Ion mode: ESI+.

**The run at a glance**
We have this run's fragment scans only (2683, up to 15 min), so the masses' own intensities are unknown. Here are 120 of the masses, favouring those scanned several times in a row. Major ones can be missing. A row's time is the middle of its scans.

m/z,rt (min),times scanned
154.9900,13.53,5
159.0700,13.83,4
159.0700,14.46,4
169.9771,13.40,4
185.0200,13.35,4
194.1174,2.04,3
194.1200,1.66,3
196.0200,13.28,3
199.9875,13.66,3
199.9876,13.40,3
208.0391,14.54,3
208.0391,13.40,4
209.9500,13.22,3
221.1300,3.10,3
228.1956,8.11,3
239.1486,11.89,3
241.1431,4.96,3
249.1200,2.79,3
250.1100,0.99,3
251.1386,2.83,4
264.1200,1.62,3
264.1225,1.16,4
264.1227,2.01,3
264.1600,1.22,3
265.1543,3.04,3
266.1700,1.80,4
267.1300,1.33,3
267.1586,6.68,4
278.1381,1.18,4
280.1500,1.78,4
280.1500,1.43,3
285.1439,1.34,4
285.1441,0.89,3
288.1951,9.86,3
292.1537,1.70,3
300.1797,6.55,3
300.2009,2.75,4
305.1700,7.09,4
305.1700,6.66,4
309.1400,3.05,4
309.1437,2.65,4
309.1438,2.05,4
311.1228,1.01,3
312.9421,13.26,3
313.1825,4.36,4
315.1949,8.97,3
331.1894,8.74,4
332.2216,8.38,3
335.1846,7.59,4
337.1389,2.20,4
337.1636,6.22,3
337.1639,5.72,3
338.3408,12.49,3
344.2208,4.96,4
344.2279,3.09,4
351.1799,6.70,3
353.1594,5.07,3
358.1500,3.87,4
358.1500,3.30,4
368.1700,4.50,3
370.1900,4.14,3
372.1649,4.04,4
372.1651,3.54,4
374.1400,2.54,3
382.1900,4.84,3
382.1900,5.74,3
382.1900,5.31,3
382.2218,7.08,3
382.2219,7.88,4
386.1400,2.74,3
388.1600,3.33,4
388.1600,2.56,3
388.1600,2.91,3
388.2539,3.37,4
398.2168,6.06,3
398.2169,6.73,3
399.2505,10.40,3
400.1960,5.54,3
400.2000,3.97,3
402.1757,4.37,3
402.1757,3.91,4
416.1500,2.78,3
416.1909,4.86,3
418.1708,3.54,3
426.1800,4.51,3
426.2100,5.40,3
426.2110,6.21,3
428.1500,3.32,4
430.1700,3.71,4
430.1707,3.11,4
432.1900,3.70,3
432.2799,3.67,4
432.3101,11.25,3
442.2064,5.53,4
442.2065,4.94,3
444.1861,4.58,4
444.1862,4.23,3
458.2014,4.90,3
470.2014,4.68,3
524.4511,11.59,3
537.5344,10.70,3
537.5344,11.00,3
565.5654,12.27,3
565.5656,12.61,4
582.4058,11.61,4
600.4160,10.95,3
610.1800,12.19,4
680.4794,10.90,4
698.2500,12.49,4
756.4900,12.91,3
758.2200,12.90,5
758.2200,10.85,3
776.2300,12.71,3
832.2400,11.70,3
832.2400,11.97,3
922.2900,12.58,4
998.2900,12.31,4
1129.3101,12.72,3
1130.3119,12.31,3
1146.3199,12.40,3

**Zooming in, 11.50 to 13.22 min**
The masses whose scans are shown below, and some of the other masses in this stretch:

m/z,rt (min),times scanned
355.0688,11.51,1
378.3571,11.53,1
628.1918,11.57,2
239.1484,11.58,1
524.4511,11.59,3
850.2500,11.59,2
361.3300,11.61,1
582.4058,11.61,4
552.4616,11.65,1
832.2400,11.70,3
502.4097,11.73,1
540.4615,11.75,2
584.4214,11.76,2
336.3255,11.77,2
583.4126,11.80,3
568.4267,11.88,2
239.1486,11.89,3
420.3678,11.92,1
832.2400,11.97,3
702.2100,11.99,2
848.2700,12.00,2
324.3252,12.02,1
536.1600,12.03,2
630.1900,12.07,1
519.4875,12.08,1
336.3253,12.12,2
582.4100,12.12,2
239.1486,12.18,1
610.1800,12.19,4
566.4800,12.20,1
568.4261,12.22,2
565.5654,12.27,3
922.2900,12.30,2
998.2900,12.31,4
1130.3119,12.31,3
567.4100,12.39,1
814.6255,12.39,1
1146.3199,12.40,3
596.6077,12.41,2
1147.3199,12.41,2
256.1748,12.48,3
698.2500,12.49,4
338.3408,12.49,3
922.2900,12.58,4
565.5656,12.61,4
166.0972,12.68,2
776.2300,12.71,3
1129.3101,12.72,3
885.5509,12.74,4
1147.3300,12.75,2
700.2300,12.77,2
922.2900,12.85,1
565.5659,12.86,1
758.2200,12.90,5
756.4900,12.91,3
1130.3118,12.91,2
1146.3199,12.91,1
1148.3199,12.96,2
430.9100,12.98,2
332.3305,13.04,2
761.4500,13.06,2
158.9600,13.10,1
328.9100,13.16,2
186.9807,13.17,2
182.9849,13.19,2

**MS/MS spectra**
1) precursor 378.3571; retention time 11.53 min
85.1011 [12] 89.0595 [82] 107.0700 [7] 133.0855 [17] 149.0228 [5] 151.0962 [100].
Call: [M+NH4]+ of C21H44O4; a weak lead is 2-[2-(2-pentadecoxyethoxy)ethoxy]ethanol, CCCCCCCCCCCCCCCOCCOCCOCCO or something close to it.
Peaks: 151.0962 C6H15O4+ | 107.0700 C4H11O3+ | 85.1011 C6H13+

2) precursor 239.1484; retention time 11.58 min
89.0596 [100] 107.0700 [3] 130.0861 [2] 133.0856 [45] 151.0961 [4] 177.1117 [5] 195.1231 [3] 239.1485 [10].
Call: Ion formula C10H23O6+; adduct and structure open.
Peaks: 239.1485 C10H23O6+ (precursor) | 177.1117 C8H17O4+ (loss of C2H6O2) | 89.0596 C4H9O2+

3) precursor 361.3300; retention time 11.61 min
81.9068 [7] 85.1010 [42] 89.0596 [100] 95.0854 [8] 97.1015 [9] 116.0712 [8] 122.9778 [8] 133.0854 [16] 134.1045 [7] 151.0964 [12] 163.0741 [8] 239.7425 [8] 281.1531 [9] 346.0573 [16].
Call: Appears at about the same time as scan 1, and together they fit one molecule, C21H44O4, as [M+NH4]+ there and [M+H]+ here. That would make the ion C21H45O4+.
Peaks: 151.0964 C6H15O4+ | 97.1015 C7H13+ | 95.0854 C7H11+ | 85.1010 C6H13+
Possible structures for C21H44O4 [M+H]+ (probability): 2-[2-(2-pentadecoxyethoxy)ethoxy]ethanol, CCCCCCCCCCCCCCCOCCOCCOCCO 0.46 | other 0.54

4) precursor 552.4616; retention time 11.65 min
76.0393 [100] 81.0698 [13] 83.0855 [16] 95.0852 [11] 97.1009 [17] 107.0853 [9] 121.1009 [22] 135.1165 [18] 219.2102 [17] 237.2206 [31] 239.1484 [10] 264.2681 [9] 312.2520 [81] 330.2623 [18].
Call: Ion formula C33H62NO5+; adduct and structure open.
Peaks: 330.2623 C18H36NO4+ | 312.2520 C18H34NO3+ | 264.2681 C18H34N+ | 237.2206 C16H29O+ | 219.2102 C16H27+ | 135.1165 C10H15+ | 107.0853 C8H11+ | 97.1009 C7H13+ | 95.0852 C7H11+ | 83.0855 C6H11+ | 81.0698 C6H9+ | 76.0393 C2H6NO2+

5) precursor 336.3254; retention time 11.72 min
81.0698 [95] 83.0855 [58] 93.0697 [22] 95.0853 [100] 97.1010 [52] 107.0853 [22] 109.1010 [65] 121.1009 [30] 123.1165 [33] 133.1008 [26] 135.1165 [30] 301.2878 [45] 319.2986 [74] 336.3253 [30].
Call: C22H42NO+; most likely C22H41NO as [M+H]+. No structure assigned.
Peaks: 336.3253 C22H42NO+ (precursor) | 319.2986 C22H39O+ (loss of NH3) | 301.2878 C22H37+ (loss of H2O + NH3) | 135.1165 C10H15+ | 123.1165 C9H15+ | 109.1010 C8H13+ | 107.0853 C8H11+ | 97.1010 C7H13+ | 95.0853 C7H11+ | 93.0697 C7H9+ | 83.0855 C6H11+ | 81.0698 C6H9+

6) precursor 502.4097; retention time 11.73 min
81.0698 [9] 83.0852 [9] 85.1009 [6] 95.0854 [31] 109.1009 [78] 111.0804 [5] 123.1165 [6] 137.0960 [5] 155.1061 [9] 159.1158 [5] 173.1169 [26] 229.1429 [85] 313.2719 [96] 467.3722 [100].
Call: Ion formula C28H56NO6+; adduct and structure open.
Peaks: 467.3722 C28H51O5+ (loss of H2O + NH3) | 313.2719 C19H37O3+ | 229.1429 C12H21O4+ | 173.1169 C9H17O3+ | 159.1158 C12H15+ | 155.1061 C9H15O2+ | 137.0960 C9H13O+ | 123.1165 C9H15+ | 111.0804 C7H11O+ | 109.1009 C8H13+ | 95.0854 C7H11+ | 85.1009 C6H13+ | 83.0852 C6H11+ | 81.0698 C6H9+

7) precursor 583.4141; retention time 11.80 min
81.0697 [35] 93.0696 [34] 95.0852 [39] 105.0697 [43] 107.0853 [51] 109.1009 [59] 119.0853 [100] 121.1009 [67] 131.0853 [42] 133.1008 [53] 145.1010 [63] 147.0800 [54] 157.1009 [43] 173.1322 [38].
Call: Level 3: related to the [M+H]+ ion of Astaxanthin, CC(C=CC=C(C)C=CC1C(C)C(=O)C(=O)CC1(C)C)=CC=CC=C(C)C=CC=C(C)C=CC1C(C)C(=O)C(=O)CC1(C)C, with +H2 -O (-13.9793 Da). Formula C40H54O3, [M+H]+. The formula is firmer than the structure.
Peaks: 173.1322 C13H17+ | 157.1009 C12H13+ | 131.0853 C10H11+ | 119.0853 C9H11+ | 109.1009 C8H13+ | 107.0853 C8H11+ | 105.0697 C8H9+ | 95.0852 C7H11+ | 93.0696 C7H9+ | 81.0697 C6H9+

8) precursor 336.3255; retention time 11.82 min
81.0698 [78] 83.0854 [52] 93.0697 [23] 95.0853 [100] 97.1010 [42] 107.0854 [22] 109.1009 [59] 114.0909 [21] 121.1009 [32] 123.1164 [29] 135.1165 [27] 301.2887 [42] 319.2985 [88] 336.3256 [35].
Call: Ion formula C22H42NO+; adduct and structure open.
Peaks: 336.3256 C22H42NO+ (precursor) | 319.2985 C22H39O+ (loss of NH3) | 301.2887 C22H37+ (loss of H2O + NH3) | 135.1165 C10H15+ | 123.1164 C9H15+ | 114.0909 C6H12NO+ | 109.1009 C8H13+ | 107.0854 C8H11+ | 97.1010 C7H13+ | 95.0853 C7H11+ | 93.0697 C7H9+ | 83.0854 C6H11+ | 81.0698 C6H9+

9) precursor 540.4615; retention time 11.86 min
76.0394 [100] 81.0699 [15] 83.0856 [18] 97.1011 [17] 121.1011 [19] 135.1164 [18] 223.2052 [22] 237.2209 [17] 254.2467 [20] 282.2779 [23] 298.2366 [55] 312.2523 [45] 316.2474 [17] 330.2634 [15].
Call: Ion formula C32H62NO5+; adduct and structure open.
Peaks: 330.2634 C18H36NO4+ | 316.2474 C17H34NO4+ | 312.2523 C18H34NO3+ | 298.2366 C17H32NO3+ | 282.2779 C18H36NO+ | 254.2467 C16H32NO+ | 237.2209 C16H29O+ | 223.2052 C15H27O+ | 135.1164 C10H15+ | 97.1011 C7H13+ | 83.0856 C6H11+ | 81.0699 C6H9+ | 76.0394 C2H6NO2+

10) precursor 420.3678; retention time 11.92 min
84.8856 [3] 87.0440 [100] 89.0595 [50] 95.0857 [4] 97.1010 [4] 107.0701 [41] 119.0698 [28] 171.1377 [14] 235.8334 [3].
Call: Ion formula probably C23H50NO5+.
Peaks: 171.1377 C10H19O2+ | 119.0698 C5H11O3+ | 107.0701 C4H11O3+ | 97.1010 C7H13+ | 87.0440 C4H7O2+

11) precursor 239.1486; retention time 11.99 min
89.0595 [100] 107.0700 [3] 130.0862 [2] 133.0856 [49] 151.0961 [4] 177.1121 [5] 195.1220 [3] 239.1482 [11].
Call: Ion formula C10H23O6+; adduct and structure open. Class: Organooxygen compounds.
Peaks: 239.1482 C10H23O6+ (precursor) | 177.1121 C8H17O4+ (loss of C2H6O2) | 151.0961 C6H15O4+ (loss of C4H8O2) | 89.0595 C4H9O2+

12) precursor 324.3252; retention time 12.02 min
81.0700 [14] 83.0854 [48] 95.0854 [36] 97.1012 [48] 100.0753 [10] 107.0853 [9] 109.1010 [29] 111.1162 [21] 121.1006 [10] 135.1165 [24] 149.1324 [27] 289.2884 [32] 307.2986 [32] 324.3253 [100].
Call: Likely the lipid FA 21:1 amide (C21H41NO, [M+H]+).
Peaks: 324.3253 C21H42NO+ (precursor) | 307.2986 C21H39O+ (loss of NH3) | 289.2884 C21H37+ (loss of H2O + NH3) | 149.1324 C11H17+ | 135.1165 C10H15+ | 111.1162 C8H15+ | 109.1010 C8H13+ | 107.0853 C8H11+ | 100.0753 C5H10NO+ | 97.1012 C7H13+ | 95.0854 C7H11+ | 83.0854 C6H11+ | 81.0700 C6H9+

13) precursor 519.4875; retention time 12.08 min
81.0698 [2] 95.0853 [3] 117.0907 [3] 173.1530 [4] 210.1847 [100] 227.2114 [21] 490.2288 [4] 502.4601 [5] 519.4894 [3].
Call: Ion formula C33H63N2O2+; adduct and structure open.
Peaks: 519.4894 C33H63N2O2+ (precursor) | 502.4601 C33H60NO2+ (loss of NH3) | 227.2114 C13H27N2O+ | 210.1847 C13H24NO+

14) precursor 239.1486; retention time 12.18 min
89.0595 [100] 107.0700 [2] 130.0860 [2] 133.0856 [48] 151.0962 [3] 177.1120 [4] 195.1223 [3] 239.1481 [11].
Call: Ion formula C10H23O6+; adduct and structure open. Class: Organooxygen compounds.
Peaks: 239.1481 C10H23O6+ (precursor) | 177.1120 C8H17O4+ (loss of C2H6O2) | 89.0595 C4H9O2+

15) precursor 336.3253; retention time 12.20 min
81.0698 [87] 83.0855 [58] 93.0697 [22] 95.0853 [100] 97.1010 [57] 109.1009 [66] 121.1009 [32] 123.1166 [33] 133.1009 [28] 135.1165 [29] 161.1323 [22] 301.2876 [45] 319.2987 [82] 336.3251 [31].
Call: C22H42NO+; most likely C22H41NO as [M+H]+. No structure assigned.
Peaks: 336.3251 C22H42NO+ (precursor) | 319.2987 C22H39O+ (loss of NH3) | 301.2876 C22H37+ (loss of H2O + NH3) | 161.1323 C12H17+ | 135.1165 C10H15+ | 123.1166 C9H15+ | 109.1009 C8H13+ | 97.1010 C7H13+ | 95.0853 C7H11+ | 93.0697 C7H9+ | 83.0855 C6H11+ | 81.0698 C6H9+

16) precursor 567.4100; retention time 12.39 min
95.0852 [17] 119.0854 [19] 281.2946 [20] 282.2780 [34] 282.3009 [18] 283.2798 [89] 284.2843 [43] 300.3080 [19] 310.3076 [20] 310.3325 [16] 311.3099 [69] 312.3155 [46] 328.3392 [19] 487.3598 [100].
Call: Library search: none. No confident formula. Fragments with one fitting formula: 119.0854 C9H11+, 95.0852 C7H11+.

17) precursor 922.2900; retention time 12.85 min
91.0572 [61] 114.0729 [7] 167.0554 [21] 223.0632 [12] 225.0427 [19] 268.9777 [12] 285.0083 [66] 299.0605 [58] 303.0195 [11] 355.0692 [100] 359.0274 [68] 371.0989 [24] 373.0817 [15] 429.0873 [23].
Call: Reads as siloxane background ion.

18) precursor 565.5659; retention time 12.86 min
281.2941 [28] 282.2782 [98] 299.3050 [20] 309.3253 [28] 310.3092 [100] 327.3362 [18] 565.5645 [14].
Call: Likely N-[2-(hexadecanoylamino)ethyl]octadecanamide, CCCCCCCCCCCCCCCCCC(=O)NCCNC(=O)CCCCCCCCCCCCCCC or a close isomer (C36H72N2O2, [M+H]+). Class: Fatty Acyls.
Peaks: 565.5645 C36H73N2O2+ (precursor) | 327.3362 C20H43N2O+ | 310.3092 C20H40NO+ | 309.3253 C20H41N2+ | 299.3050 C18H39N2O+ | 282.2782 C18H36NO+ | 281.2941 C18H37N2+

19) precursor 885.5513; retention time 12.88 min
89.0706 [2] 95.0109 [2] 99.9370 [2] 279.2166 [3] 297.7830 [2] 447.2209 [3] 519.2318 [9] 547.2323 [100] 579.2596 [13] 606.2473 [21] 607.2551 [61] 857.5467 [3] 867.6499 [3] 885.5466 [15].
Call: [M+H]+ of C55H72N4O6; a weak lead is Pheophytin-b, C=Cc1c(C)c2cc3nc(c4c5[nH]c(cc6nc(cc1[nH]2)C(C=O)=C6CC)c(C)c5C(=O)C4C(=O)OC)C(CCC(=O)OCC=C(C)CCCC(C)CCCC(C)CCCC(C)C)C3C or something close to it.
Peaks: 885.5466 C55H73N4O6+ (precursor) | 607.2551 C35H35N4O6+ | 606.2473 C35H34N4O6+• | 579.2596 C34H35N4O5+ | 547.2323 C33H31N4O4+

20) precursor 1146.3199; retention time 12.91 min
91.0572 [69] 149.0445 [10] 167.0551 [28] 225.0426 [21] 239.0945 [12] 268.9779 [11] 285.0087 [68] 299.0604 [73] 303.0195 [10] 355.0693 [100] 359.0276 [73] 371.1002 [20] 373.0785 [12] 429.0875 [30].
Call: Reads as siloxane background ion.

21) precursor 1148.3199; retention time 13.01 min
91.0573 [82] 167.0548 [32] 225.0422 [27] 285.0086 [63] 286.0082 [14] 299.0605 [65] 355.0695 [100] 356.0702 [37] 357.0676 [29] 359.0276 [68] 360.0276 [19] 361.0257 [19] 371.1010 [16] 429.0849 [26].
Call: Reads as siloxane background ion.

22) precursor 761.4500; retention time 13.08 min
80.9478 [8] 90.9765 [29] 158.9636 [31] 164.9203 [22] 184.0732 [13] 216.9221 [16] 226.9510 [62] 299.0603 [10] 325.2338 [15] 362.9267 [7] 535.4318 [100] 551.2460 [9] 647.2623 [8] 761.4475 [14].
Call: Ion formula probably C37H70NaO12S+. A better scan would help confirm this.

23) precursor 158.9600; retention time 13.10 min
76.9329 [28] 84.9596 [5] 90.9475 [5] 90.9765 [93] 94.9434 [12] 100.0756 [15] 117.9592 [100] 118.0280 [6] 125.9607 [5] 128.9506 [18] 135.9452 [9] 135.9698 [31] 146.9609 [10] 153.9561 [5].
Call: Reads as inorganic or metal-containing ion.

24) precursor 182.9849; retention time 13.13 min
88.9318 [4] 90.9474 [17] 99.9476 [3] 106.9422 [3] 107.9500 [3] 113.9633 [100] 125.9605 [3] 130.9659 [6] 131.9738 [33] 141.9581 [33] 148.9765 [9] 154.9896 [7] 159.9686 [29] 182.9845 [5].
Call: Reads as inorganic or metal-containing ion.

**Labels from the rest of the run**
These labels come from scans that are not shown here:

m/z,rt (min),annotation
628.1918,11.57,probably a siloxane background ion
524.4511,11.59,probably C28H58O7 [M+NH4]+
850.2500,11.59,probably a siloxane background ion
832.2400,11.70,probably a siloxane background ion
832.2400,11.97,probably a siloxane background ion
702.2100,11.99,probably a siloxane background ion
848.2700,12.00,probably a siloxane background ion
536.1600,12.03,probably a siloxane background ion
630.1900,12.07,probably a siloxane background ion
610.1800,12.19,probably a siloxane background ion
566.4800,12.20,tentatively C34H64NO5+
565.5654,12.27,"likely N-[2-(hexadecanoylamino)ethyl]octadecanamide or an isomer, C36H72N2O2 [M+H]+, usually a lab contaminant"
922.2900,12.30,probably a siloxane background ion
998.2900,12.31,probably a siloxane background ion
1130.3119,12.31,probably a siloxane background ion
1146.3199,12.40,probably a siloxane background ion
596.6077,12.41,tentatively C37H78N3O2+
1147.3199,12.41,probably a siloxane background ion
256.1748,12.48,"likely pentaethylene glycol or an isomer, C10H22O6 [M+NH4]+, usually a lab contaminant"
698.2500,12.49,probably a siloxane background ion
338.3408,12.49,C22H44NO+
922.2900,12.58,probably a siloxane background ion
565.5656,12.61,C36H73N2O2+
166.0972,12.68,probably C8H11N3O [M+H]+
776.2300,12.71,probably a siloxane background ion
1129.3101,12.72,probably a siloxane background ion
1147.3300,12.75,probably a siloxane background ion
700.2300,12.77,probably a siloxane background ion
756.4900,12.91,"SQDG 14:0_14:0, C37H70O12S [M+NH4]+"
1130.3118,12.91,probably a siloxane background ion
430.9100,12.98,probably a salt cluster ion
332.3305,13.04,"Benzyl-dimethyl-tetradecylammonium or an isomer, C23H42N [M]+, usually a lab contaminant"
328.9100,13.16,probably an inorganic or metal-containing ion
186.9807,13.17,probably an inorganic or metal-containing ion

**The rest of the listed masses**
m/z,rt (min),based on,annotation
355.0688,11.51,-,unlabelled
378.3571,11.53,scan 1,"tentatively 2-[2-(2-pentadecoxyethoxy)ethoxy]ethanol or an isomer, C21H44O4 [M+NH4]+, usually a lab contaminant"
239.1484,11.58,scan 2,C10H23O6+
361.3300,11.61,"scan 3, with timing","probably [M+H]+ of the molecule that gives 378.3571 (tentatively 2-[2-(2-pentadecoxyethoxy)ethoxy]ethanol or an isomer), usually a lab contaminant"
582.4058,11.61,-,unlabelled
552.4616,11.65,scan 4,C33H62NO5+
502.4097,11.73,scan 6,C28H56NO6+
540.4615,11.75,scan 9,C32H62NO5+
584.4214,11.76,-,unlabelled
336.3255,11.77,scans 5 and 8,probably C22H41NO [M+H]+
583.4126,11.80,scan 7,probably C40H54O3 [M+H]+
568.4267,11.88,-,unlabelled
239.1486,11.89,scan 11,C10H23O6+
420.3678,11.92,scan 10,tentatively C23H50NO5+
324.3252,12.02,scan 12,"likely FA 21:1 amide, C21H41NO [M+H]+"
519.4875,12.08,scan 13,C33H63N2O2+
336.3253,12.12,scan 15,probably C22H41NO [M+H]+
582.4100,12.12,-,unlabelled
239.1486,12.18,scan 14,C10H23O6+
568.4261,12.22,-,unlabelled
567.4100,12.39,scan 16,unlabelled
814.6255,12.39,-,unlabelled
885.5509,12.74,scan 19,"tentatively Pheophytin-b or an isomer, C55H72N4O6 [M+H]+"
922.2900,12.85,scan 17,probably a siloxane background ion
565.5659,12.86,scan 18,"likely N-[2-(hexadecanoylamino)ethyl]octadecanamide or an isomer, C36H72N2O2 [M+H]+, usually a lab contaminant"
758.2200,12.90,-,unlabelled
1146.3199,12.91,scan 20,probably a siloxane background ion
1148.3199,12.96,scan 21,probably a siloxane background ion
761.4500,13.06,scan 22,tentatively C37H70NaO12S+
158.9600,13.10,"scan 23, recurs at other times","probably an inorganic or metal-containing ion (perhaps background, or a peak's tail)"
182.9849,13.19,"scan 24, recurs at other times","probably an inorganic or metal-containing ion (perhaps background, or a peak's tail)"

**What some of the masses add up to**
- At 11.53 min, 2 masses probably come from one molecule, tentatively 2-[2-(2-pentadecoxyethoxy)ethoxy]ethanol or an isomer (C21H44O4), usually a lab contaminant: 378.3571 [M+NH4]+ and 361.3300 [M+H]+.